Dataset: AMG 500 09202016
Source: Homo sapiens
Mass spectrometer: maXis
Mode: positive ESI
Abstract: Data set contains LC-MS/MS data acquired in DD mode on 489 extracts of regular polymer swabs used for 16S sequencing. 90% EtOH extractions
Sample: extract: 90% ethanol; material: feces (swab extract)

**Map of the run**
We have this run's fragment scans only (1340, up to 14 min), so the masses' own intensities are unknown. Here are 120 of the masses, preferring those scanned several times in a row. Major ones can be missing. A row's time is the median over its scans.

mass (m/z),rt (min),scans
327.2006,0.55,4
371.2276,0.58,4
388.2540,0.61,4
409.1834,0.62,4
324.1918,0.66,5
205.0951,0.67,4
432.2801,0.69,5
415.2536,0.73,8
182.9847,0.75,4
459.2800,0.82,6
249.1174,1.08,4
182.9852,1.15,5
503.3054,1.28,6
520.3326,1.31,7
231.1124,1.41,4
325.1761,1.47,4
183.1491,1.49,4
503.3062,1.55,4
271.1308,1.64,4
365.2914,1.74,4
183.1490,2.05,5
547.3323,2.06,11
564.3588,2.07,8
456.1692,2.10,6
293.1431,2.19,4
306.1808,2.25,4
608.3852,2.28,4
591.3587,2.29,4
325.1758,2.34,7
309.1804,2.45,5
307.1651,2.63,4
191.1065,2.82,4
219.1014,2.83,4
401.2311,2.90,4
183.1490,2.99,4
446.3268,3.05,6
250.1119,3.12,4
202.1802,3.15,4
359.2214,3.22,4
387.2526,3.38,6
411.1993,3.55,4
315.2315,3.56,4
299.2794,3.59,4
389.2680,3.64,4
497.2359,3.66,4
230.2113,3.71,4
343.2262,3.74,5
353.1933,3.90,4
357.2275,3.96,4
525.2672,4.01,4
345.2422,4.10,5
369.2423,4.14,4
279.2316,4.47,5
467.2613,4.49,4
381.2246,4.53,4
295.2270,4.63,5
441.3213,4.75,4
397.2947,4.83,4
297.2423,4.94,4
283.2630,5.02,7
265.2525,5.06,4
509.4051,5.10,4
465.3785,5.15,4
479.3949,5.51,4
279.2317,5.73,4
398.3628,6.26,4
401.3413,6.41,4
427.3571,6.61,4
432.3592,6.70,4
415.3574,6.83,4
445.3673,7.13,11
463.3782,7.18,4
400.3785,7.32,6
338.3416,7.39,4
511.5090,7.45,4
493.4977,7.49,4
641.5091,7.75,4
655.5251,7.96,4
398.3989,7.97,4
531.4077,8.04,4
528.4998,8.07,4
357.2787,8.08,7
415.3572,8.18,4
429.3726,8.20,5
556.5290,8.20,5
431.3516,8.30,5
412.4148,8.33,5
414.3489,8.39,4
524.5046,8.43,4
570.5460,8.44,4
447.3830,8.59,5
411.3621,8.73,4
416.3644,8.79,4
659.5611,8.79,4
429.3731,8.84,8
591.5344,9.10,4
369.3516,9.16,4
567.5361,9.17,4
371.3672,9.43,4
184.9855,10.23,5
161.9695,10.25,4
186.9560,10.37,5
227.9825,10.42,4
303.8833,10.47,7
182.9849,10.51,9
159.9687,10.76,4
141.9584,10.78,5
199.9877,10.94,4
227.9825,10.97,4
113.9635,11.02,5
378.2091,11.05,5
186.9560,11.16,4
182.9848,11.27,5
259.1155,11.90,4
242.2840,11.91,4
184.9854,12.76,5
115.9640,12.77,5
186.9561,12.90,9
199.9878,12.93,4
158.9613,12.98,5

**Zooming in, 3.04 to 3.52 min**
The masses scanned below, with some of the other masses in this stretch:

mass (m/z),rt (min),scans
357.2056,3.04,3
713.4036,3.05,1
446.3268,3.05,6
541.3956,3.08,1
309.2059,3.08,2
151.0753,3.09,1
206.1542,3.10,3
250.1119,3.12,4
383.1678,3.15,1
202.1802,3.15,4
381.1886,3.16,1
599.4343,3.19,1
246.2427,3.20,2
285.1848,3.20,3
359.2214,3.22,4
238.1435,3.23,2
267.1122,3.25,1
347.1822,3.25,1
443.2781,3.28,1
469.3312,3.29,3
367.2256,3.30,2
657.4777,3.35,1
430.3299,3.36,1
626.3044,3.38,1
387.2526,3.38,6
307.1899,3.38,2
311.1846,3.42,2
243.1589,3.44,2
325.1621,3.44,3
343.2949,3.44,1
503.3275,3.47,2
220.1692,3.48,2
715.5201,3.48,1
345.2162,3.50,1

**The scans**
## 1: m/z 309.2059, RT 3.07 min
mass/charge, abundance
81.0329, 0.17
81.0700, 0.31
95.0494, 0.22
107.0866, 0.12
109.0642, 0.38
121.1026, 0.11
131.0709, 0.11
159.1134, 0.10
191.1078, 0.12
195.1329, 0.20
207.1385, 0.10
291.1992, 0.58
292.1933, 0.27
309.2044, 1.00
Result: Best ion formula, uncertain: C18H29O4+.

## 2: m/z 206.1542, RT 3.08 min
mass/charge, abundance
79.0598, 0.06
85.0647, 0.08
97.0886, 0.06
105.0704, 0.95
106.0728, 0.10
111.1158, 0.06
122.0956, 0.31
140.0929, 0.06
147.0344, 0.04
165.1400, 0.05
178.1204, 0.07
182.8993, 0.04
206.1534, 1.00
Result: Best ion formula, uncertain: C13H20NO+. This spectrum alone may not be enough to confirm it. (p = 0.59).
Ranked candidates for C13H19NO [M+H]+:
  0.10 N-(2-phenylethyl)pentanamide, CCCCC(=O)NCCc1ccccc1
  0.10 3-methyl-n-(2-phenylethyl)butanamide, CC(C)CC(=O)NCCc1ccccc1
  0.80 not listed
Fragment ions:
  85.0647 = C5H9O+ (C8H11N lost)
  105.0704 = C8H9+ (C5H11NO lost)
  111.1158 = C8H15+ (C5H5NO lost)
  122.0956 = C8H12N+ (C5H8O lost)
  206.1534 = precursor

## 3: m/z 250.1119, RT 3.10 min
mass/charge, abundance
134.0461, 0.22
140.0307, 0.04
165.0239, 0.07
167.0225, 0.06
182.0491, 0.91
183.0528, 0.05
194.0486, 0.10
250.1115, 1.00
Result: Best ion formula, uncertain: C11H16N5S+. This scan alone may not settle the call. (p = 0.70).
Ranked candidates for C11H15N5S [M+H]+:
  0.26 N-(3-methylbut-2-enyl)-2-methylsulfanyl-7H-purin-6-amine, CSc1nc(NCC=C(C)C)c2[nH]cnc2n1
  0.74 not listed
Fragment ions:
  134.0461 = C5H4N5+ (C6H12S lost)
  182.0491 = C6H8N5S+ (C5H8 lost)
  194.0486 = C7H8N5S+ (C4H8 lost)
  250.1115 = precursor

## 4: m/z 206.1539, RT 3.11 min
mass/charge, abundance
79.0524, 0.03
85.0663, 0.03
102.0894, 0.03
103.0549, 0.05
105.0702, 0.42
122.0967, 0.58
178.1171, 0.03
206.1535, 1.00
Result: Best ion formula, uncertain: C13H20NO+. This spectrum alone may not be enough to confirm it. (p = 0.82).
Ranked candidates for C13H19NO [M+H]+:
  0.14 N-(2-phenylethyl)pentanamide, CCCCC(=O)NCCc1ccccc1
  0.13 3-methyl-n-(2-phenylethyl)butanamide, CC(C)CC(=O)NCCc1ccccc1
  0.73 not listed
Fragment ions:
  103.0549 = C8H7+ (C5H13NO lost)
  105.0702 = C8H9+ (C5H11NO lost)
  122.0967 = C8H12N+ (C5H8O lost)
  206.1535 = precursor

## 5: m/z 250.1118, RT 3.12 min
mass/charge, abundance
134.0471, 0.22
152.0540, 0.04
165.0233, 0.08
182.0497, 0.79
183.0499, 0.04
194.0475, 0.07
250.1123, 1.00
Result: Best ion formula, uncertain: C11H16N5S+. This scan alone may not settle the call. (p = 0.70).
Ranked candidates for C11H15N5S [M+H]+:
  0.26 N-(3-methylbut-2-enyl)-2-methylsulfanyl-7H-purin-6-amine, CSc1nc(NCC=C(C)C)c2[nH]cnc2n1
  0.74 not listed
Fragment ions:
  165.0233 = C6H5N4S+ (C5H11N lost)
  182.0497 = C6H8N5S+ (C5H8 lost)
  250.1123 = precursor

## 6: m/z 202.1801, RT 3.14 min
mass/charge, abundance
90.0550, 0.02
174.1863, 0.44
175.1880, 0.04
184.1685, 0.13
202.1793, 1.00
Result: Ion formula C11H24NO2+; adduct and structure open. This scan alone may not settle the call.

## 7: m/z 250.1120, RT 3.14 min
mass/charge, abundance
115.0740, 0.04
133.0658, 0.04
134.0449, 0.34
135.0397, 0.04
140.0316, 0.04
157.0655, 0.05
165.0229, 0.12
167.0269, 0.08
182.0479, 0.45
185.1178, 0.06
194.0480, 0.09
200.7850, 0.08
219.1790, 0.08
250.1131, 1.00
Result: Best ion formula, uncertain: C11H16N5S+.

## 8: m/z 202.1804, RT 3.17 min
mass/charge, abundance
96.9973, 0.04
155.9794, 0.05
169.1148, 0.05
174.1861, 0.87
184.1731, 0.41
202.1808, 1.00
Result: Ion formula C11H24NO2+; adduct and structure open. This scan alone may not settle the call.

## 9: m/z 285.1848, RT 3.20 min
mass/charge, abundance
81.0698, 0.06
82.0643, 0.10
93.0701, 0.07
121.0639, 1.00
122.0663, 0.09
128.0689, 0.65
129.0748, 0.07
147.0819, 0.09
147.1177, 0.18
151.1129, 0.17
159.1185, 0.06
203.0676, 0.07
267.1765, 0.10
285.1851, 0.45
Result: [M+H]+ of C19H24O2; a weak lead is Androsta-1,4-Dien-3,17-Dione, CC12C=CC(=O)C=C1CCC1C2CCC2(C)C(=O)CCC12 or something close to it.

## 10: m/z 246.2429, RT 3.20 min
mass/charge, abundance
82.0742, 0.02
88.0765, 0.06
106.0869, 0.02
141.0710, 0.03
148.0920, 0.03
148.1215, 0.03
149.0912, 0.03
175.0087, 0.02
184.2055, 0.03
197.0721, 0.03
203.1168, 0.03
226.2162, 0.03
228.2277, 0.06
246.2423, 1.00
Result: Best ion formula, uncertain: C14H32NO2+.

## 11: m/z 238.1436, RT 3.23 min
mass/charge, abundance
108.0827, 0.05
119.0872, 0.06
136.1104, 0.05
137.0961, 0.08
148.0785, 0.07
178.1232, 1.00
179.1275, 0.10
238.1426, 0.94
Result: C13H20NO3+; most likely C13H19NO3 as [M+H]+. No structure assigned. This scan alone may not settle the call. (p = 0.82).
Fragment ions:
  137.0961 = C9H13O+ (C4H7NO2 lost)
  178.1232 = C11H16NO+ (C2H4O2 lost)
  238.1426 = precursor

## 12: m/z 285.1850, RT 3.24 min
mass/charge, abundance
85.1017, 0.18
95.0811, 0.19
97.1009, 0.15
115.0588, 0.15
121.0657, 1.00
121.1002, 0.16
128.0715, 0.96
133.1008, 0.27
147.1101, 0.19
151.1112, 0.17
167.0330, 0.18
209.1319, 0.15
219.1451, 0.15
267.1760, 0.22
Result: Best ion formula, uncertain: C19H25O2+. Much of the strong signal is not assigned to this ion.

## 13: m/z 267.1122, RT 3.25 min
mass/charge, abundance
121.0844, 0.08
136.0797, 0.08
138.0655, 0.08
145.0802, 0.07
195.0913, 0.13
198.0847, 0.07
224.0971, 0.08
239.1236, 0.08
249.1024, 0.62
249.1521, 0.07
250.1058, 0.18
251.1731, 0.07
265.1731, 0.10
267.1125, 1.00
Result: C16H15N2O2+; most likely C16H14N2O2 as [M+H]+. No structure assigned.

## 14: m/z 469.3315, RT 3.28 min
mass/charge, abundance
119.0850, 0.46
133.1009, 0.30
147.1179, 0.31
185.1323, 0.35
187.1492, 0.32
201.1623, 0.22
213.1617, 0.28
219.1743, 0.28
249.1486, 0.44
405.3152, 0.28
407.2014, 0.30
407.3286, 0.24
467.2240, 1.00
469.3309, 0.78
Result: Best ion formula, uncertain: C30H45O4+.

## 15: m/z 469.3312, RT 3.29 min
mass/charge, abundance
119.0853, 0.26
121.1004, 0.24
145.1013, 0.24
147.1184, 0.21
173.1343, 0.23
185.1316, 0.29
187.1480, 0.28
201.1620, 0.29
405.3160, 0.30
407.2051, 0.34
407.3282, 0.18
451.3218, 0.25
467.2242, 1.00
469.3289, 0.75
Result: Best ion formula, uncertain: C30H45O4+.

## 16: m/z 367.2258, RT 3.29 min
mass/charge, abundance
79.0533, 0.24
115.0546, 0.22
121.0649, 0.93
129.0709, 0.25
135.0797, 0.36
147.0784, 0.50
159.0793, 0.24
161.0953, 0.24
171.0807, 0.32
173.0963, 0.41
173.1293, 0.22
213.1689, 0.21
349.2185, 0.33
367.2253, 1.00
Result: Ion formula C24H31O3+; adduct and structure open. Possibly formed in the source.

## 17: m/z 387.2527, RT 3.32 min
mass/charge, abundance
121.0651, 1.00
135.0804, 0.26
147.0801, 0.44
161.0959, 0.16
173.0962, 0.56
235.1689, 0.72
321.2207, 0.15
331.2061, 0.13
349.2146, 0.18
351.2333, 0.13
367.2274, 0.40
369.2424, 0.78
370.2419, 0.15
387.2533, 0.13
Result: Ion formula C24H35O4+; adduct and structure open. (p = 1.00). Likely class: Steroids and steroid derivatives.
Fragment ions:
  121.0651 = C8H9O+
  135.0804 = C9H11O+
  147.0801 = C10H11O+
  161.0959 = C11H13O+
  173.0962 = C12H13O+
  235.1689 = C15H23O2+ (C9H12O2 lost)
  321.2207 = C23H29O+
  369.2424 = C24H33O3+ (H2O lost)
  387.2533 = precursor

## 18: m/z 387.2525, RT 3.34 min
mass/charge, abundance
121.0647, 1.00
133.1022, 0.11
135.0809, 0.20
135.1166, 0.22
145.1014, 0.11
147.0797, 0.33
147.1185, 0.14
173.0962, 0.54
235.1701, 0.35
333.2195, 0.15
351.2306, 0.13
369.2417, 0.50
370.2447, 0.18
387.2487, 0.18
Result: C24H35O4+; most likely C24H34O4 as [M+H]+. No structure assigned. (p = 0.95). Likely class: Steroids and steroid derivatives.
Ranked candidates for C24H34O4 [M+H]+:
  0.09 CC12C=CC(=O)C=C1CCC1C2CCC2(C)C(C(CO)CCC(=O)O)CCC12
  0.04 12alpha-Hydroxy-3-oxochola-1,4-dien-24-oic Acid, CC(CCC(=O)O)C1CCC2C3CCC4=CC(=O)C=CC4(C)C3CC(O)C12C
  0.87 not listed
Fragment ions:
  121.0647 = C8H9O+
  135.0809 = C9H11O+
  135.1166 = C10H15+
  145.1014 = C11H13+
  147.0797 = C10H11O+
  173.0962 = C12H13O+
  351.2306 = C24H31O2+ (2 H2O lost)
  369.2417 = C24H33O3+ (H2O lost)
  387.2487 = precursor

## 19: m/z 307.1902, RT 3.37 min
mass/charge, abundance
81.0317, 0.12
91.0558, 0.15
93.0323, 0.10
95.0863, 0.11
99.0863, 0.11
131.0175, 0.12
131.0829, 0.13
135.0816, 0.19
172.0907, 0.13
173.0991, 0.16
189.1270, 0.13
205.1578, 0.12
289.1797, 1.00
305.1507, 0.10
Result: Ion formula C18H27O4+; adduct and structure open. (p = 0.98).
Fragment ions:
  95.0863 = C7H11+
  189.1270 = C13H17O+ (C5H10O3 lost)
  205.1578 = C14H21O+ (C4H6O3 lost)
  289.1797 = C18H25O3+ (H2O lost)

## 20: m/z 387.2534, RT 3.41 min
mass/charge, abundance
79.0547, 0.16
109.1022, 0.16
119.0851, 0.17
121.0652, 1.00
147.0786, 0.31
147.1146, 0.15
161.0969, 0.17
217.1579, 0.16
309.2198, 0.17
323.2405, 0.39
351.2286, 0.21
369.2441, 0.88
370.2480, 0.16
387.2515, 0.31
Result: Best ion formula, uncertain: C24H35O4+.

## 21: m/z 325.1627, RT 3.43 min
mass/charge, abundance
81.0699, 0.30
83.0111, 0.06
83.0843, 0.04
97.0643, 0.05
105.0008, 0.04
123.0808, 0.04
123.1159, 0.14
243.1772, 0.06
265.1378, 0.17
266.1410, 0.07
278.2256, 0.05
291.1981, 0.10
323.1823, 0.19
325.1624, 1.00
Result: Best ion formula, uncertain: C15H26NaO6+. This scan alone may not settle the call.

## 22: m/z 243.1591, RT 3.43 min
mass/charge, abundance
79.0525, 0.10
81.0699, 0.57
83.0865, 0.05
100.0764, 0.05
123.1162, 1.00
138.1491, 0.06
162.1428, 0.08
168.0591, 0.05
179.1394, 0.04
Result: C13H23O4+; most likely C13H22O4 as [M+H]+. No structure assigned. This scan alone may not settle the call. (p = 0.88).
Fragment ions:
  81.0699 = C6H9+ (C7H14O4 lost)
  123.1162 = C9H15+ (C4H8O4 lost)

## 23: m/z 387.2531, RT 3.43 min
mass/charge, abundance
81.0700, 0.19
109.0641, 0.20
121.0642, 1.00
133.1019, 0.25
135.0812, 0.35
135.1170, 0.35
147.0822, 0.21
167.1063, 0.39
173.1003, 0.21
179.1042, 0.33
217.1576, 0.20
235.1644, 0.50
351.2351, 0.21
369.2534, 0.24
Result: C24H35O4+; most likely C24H34O4 as [M+H]+. No structure assigned. (p = 0.80). Likely class: Steroids and steroid derivatives.
Ranked candidates for C24H34O4 [M+H]+:
  0.15 CC12C=CC(=O)C=C1CCC1C2CCC2(C)C(C(CO)CCC(=O)O)CCC12
  0.09 CC(=O)C1(C(C)(O)CO)CCC2C3CCC4=CC(=O)C=CC4(C)C3CCC21C
  0.05 CC(=O)OCC(C)C1(O)CCC2C3CCC4=CC(=O)C=CC4(C)C3CCC21C
  0.04 7alpha-Hydroxy-3-oxochola-1,4-dien-24-oic Acid, CC(CCC(=O)O)C1CCC2C3C(O)CC4=CC(=O)C=CC4(C)C3CCC12C
  0.04 CC(=O)C1(C(C)C(O)O)CCC2C3CCC4=CC(=O)C=CC4(C)C3CCC21C
  0.63 not listed
Fragment ions:
  81.0700 = C6H9+
  109.0641 = C7H9O+
  121.0642 = C8H9O+
  133.1019 = C10H13+
  135.0812 = C9H11O+
  135.1170 = C10H15+
  167.1063 = C10H15O2+
  217.1576 = C15H21O+ (C9H14O3 lost)

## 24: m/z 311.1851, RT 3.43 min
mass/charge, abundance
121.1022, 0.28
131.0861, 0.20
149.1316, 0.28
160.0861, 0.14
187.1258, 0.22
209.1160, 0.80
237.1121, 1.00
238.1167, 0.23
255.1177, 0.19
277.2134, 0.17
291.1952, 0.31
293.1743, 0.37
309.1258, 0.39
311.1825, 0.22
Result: Best ion formula, uncertain: C17H27O5+.

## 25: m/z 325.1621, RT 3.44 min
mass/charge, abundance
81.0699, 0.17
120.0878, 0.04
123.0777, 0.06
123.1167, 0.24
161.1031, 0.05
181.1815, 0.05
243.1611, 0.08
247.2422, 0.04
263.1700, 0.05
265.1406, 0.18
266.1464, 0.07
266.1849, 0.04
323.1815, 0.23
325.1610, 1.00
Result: Best ion formula, uncertain: C15H26NaO6+.

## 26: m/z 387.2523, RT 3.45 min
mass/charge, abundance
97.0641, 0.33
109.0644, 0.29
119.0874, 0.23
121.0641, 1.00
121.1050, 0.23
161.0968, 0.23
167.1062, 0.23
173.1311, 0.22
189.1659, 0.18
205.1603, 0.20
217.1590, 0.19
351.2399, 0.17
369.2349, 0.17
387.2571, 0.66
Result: Fragments with one fitting formula: 109.0644 C7H9O+.

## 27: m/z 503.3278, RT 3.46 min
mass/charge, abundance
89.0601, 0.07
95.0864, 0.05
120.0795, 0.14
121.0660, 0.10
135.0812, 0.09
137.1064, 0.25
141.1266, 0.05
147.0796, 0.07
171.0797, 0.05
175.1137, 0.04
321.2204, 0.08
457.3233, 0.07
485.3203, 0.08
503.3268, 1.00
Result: Neutral losses: CH2O2 to 457.3233. Fragments with one fitting formula: 89.0601 C4H9O2+.

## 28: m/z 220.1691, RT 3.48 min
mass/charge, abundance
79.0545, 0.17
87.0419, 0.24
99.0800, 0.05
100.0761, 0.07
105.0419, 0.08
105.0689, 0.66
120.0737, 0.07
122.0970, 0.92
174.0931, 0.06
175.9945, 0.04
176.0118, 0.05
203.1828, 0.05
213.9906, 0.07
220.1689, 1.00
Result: C14H22NO+; most likely C14H21NO as [M+H]+. No structure assigned. (p = 0.93). Likely class: Fatty Acyls. This scan alone may not settle the call.
Ranked candidates for C14H21NO [M+H]+:
  0.14 4-methyl-N-(2-phenylethyl)pentanamide, CC(C)CCC(=O)NCCc1ccccc1 (in silico)
  0.86 not listed
Fragment ions:
  79.0545 = C6H7+ (C8H15NO lost)
  99.0800 = C6H11O+ (C8H11N lost)
  100.0761 = C5H10NO+ (C9H12 lost)
  105.0689 = C8H9+ (C6H13NO lost)
  122.0970 = C8H12N+ (C6H10O lost)
  220.1689 = precursor

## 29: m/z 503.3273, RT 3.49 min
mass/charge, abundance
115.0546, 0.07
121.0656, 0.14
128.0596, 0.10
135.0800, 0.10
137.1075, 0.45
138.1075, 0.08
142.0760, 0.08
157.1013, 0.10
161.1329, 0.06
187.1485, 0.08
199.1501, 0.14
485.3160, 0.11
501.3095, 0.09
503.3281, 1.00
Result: Neutral losses: H2O to 485.3160. Fragments with one fitting formula: 157.1013 C12H13+, 137.1075 C8H13N2+, 135.0800 C9H11O+, 115.0546 C9H7+.

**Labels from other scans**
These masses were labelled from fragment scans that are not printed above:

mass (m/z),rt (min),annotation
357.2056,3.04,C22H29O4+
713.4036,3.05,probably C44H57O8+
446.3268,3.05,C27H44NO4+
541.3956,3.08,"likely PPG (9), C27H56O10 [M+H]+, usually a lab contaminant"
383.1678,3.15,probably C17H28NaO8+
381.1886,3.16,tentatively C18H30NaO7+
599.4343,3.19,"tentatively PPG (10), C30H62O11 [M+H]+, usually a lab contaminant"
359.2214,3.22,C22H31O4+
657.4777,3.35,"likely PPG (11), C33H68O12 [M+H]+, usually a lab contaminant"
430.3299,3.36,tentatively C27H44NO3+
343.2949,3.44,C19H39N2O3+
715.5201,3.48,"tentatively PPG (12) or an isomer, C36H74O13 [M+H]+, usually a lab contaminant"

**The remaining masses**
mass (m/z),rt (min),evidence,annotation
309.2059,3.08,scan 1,tentatively C18H29O4+
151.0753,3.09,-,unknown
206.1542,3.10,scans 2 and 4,tentatively C13H20NO+
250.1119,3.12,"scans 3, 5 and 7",tentatively C11H16N5S+
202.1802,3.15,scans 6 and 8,probably C11H24NO2+
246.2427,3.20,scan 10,tentatively C14H32NO2+
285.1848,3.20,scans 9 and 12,"tentatively Androsta-1,4-Dien-3,17-Dione or an isomer, C19H24O2 [M+H]+"
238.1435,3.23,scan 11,probably C13H19NO3 [M+H]+
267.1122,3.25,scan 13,probably C16H14N2O2 [M+H]+
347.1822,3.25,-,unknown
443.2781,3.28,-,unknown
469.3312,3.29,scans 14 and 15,tentatively C30H45O4+
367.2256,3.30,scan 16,probably C24H31O3+
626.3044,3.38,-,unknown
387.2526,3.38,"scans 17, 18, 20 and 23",probably C24H34O4 [M+H]+
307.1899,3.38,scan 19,C18H27O4+
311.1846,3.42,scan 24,tentatively C17H27O5+
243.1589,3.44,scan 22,probably C13H22O4 [M+H]+
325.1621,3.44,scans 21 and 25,tentatively C15H26NaO6+
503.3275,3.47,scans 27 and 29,unknown
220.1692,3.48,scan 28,probably C14H21NO [M+H]+
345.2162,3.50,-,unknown